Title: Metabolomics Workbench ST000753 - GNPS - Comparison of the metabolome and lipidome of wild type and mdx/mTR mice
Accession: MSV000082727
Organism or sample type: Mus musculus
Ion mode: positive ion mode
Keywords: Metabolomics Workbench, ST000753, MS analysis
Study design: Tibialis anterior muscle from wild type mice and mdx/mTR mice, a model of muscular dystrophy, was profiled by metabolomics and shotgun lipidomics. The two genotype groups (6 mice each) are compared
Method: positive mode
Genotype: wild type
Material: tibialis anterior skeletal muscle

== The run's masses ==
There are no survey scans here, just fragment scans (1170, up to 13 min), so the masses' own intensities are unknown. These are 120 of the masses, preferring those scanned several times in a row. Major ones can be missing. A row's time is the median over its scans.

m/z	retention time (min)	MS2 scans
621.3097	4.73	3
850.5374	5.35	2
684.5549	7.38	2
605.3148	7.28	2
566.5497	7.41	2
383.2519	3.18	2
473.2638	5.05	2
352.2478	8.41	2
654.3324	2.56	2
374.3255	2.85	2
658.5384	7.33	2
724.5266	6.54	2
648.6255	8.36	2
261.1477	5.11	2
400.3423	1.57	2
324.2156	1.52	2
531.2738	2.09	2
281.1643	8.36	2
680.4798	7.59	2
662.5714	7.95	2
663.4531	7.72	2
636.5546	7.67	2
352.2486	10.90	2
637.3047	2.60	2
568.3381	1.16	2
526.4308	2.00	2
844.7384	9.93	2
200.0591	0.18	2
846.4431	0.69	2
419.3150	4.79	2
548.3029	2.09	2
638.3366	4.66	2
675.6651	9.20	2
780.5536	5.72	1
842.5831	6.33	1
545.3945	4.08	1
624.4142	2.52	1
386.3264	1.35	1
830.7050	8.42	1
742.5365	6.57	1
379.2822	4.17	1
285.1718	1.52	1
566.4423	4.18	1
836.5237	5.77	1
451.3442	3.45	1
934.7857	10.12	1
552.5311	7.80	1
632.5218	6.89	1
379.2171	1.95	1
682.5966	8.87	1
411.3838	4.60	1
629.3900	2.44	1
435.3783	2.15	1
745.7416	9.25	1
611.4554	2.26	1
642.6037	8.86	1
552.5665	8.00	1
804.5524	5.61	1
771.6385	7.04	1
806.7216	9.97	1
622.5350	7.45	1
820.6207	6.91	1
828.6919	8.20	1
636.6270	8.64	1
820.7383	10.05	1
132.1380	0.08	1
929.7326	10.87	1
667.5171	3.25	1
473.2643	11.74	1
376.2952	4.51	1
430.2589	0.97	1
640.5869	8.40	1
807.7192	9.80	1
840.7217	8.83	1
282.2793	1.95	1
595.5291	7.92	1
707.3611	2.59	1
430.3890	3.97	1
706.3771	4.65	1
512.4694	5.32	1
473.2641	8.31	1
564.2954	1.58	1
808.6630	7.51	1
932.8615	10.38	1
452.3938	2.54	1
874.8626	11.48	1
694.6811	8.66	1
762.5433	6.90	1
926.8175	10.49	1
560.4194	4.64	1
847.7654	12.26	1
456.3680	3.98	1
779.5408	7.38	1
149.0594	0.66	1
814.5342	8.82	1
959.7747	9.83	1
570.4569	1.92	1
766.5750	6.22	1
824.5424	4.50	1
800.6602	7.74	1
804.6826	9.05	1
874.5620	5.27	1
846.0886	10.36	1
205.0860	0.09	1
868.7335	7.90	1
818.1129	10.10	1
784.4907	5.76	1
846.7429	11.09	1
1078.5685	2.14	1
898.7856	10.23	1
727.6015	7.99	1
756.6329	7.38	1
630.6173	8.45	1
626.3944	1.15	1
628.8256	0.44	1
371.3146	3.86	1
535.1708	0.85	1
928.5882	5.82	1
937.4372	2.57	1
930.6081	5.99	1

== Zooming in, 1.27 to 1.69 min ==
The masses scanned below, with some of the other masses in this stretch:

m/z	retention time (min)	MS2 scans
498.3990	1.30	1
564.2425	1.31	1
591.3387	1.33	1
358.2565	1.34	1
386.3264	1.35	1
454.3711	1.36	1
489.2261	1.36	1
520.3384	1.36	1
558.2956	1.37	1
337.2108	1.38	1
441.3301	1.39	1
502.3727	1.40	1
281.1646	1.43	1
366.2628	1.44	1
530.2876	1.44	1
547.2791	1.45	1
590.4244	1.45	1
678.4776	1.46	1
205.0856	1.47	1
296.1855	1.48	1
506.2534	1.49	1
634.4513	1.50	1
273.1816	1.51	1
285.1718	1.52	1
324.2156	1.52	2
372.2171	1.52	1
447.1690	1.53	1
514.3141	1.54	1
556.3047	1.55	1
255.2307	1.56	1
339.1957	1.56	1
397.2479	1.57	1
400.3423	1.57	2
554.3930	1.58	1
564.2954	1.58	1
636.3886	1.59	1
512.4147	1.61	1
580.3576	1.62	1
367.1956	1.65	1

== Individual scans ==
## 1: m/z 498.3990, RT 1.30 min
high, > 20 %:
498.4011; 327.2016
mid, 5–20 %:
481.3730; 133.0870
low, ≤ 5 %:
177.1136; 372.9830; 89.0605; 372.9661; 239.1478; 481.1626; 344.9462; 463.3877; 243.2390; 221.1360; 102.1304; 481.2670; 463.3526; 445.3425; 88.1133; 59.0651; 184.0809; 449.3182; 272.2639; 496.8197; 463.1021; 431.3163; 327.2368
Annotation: Likely formula C25H52O8 ([M+NH4]+, ion C25H56NO8+). A better scan would help confirm this.
Structure candidates for C25H52O8 [M+NH4]+, most likely first:
  CCCCCCCCCCCOCCOCCOCCOCCOCCOCCOCCO (0.43)
  something else (0.57)

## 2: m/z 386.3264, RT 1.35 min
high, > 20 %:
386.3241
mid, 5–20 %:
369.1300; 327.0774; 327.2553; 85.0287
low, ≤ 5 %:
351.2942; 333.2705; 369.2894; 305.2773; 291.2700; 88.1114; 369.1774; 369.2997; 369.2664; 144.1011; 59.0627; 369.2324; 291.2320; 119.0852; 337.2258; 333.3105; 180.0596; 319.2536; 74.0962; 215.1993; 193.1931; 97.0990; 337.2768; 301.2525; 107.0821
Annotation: Composition C22H44NO4+; not identified further.

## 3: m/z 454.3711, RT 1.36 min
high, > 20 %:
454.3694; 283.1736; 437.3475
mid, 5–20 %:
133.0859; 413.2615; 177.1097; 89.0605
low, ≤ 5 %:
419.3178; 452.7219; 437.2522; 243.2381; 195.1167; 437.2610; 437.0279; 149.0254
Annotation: Small ions: 133.0859 C6H13O3+, 89.0605 C4H9O2+. Often a marker: 133.0859 (polyethylene glycol unit); isomers are possible.

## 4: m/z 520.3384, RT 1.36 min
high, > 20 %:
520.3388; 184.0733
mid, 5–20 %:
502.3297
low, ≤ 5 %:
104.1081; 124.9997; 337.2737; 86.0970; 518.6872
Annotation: [M+H]+ of LPC 18:2, C26H50NO7P (rule-based lipid annotation).

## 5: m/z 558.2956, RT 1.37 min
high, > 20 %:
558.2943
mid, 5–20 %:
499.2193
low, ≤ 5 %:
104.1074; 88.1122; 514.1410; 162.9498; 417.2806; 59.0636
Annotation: Appears at about the same time as scan 4, and the two masses fit one molecule, C26H50NO7P, as [M+H]+ there and [M+K]+ here. A weak lead: LPC 18:2, C26H50NO7P, [M+K]+. Another ion of the same compound would help confirm this.

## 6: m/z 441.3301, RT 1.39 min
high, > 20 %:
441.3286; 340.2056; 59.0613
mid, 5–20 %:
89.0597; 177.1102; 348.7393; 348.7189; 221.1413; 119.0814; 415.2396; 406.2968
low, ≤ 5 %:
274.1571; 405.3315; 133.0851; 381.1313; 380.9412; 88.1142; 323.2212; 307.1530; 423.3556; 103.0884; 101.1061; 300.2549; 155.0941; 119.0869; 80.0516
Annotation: Small ions: 119.0814 C4H11N2O2+, 89.0597 C4H9O2+. Often a marker: 89.0597 (polyethylene glycol unit); isomers are possible.

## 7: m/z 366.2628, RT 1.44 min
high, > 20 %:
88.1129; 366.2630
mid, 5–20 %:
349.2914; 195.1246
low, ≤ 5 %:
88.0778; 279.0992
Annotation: Best ion formula, uncertain: C21H36NO4+.
Structure candidates for C21H35NO4 [M+H]+, most likely first:
  CCCCCCCCCCCCNC(Cc1ccc(O)c(O)c1)C(=O)O (0.07)
  something else (0.93)

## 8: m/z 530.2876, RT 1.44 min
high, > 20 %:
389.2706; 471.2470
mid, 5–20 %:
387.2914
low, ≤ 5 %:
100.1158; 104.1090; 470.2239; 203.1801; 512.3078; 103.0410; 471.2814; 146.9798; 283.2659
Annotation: Likely formula C26H44NO8P ([M+H]+, ion C26H45NO8P+). Class: Glycerophospholipids.

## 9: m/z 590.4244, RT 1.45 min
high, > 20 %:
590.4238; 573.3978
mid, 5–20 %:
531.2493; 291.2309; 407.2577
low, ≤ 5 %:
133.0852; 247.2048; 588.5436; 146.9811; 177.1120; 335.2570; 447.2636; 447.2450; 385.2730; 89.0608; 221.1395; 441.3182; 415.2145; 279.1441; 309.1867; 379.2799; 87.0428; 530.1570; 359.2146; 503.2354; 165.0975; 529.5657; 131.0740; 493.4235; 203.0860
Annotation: Tentatively CCCCCCCCCc1ccc(OCCOCCOCCOCCOCCOCCOCCOCCO)cc1 (C31H56O9, [M+NH4]+). A better scan would help confirm this.
Structure candidates for C31H56O9 [M+NH4]+, most likely first:
  CCCCCCCCCc1ccc(OCCOCCOCCOCCOCCOCCOCCOCCO)cc1 (0.56)
  CCCCC(CCCC)c1ccc(OCCOCCOCCOCCOCCOCCOCCOCCO)cc1 (0.03)
  something else (0.41)

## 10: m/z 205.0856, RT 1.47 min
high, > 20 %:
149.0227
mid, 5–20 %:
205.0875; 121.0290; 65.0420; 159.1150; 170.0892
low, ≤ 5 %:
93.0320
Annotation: Composition C12H13O3+; not identified further. Class: Benzene and substituted derivatives.

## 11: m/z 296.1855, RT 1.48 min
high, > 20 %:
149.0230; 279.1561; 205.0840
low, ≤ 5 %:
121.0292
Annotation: Likely Dibutyl phthalate, CCCCOC(=O)c1ccccc1C(=O)OCCCC or a close isomer (C16H22O4, [M+NH4]+). Class: Benzene and substituted derivatives. A better scan would help confirm this.

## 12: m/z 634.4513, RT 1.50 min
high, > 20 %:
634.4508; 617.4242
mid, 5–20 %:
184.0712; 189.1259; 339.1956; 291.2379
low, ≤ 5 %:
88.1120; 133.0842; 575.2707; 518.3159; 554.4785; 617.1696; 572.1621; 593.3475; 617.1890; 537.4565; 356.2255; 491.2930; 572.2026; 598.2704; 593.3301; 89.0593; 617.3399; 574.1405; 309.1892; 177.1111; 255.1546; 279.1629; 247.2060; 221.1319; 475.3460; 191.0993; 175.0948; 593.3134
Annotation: Precursor loses NH3 to 617.4242. Small ions: 89.0593 C4H9O2+, 88.1120 C5H14N+.

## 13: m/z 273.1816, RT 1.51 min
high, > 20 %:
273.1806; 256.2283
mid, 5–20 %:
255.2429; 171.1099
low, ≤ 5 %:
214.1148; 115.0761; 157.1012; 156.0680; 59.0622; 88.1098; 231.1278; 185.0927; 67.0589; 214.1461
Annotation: Small ions: 115.0761 C6H11O2+.

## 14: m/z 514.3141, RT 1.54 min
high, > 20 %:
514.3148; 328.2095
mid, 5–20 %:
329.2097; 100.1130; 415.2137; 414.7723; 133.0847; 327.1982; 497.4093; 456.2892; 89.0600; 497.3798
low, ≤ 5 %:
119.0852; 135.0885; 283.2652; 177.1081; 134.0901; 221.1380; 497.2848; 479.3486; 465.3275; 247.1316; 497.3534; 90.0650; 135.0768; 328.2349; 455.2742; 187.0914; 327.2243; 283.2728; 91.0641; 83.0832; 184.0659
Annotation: Small ions: 119.0852 C9H11+, 89.0600 C4H9O2+. Often a marker: 89.0600 (polyethylene glycol unit); isomers are possible.

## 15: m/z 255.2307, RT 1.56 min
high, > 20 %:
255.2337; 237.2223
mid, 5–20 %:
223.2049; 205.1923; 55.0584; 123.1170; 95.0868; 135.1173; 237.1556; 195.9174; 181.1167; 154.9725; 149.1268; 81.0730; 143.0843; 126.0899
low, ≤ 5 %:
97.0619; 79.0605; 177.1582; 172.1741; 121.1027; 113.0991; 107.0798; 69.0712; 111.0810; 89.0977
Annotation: Precursor loses CH4O to 223.2049. Small ions: 123.1170 C9H15+, 111.0810 C7H11O+.

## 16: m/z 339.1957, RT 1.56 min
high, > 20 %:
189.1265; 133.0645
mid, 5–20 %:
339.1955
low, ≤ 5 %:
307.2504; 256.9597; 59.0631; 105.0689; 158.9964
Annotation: Composition C22H27O3+; not identified further.

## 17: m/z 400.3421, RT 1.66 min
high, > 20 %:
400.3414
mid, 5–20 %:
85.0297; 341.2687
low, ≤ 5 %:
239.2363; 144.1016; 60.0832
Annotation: C23H46NO4, seen as [M]+: CAR 16:0. Belongs to acylcarnitine.

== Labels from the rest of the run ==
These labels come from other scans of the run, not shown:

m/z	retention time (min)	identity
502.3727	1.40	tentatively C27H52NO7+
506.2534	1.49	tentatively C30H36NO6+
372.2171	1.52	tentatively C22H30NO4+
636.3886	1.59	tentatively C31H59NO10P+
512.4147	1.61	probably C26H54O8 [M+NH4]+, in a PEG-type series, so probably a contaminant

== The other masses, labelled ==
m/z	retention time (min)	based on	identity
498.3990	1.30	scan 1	probably C25H52O8 [M+NH4]+
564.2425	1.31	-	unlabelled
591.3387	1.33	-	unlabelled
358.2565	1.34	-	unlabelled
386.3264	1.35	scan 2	probably C22H44NO4+
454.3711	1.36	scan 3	unlabelled
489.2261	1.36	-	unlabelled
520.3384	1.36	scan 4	LPC 18:2, C26H50NO7P [M+H]+
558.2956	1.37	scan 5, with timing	probably [M+K]+ of the molecule that gives 520.3384 (LPC 18:2)
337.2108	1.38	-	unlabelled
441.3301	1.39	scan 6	unlabelled
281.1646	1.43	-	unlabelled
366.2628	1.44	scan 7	tentatively C21H36NO4+
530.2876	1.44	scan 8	probably C26H44NO8P [M+H]+
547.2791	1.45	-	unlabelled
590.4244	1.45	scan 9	tentatively CCCCCCCCCc1ccc(OCCOCCOCCOCCOCCOCCOCCOCCO)cc1, C31H56O9 [M+NH4]+, usually a lab contaminant
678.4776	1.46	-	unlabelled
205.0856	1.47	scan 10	C12H13O3+
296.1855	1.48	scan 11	likely Dibutyl phthalate or an isomer, C16H22O4 [M+NH4]+, usually a lab contaminant
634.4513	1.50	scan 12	unlabelled
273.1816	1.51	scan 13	unlabelled
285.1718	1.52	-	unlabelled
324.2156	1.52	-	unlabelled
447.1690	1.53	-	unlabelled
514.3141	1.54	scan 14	unlabelled
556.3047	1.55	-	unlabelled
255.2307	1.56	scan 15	unlabelled
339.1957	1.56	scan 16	C22H27O3+
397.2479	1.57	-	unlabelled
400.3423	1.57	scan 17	putatively CAR 16:0, C23H46NO4 [M]+
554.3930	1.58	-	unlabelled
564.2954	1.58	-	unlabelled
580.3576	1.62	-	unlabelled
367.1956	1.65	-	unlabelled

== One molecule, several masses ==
- At 1.36 min, 2 masses probably come from one molecule, LPC 18:2 (C26H50NO7P): 520.3384 [M+H]+ and 558.2956 [M+K]+.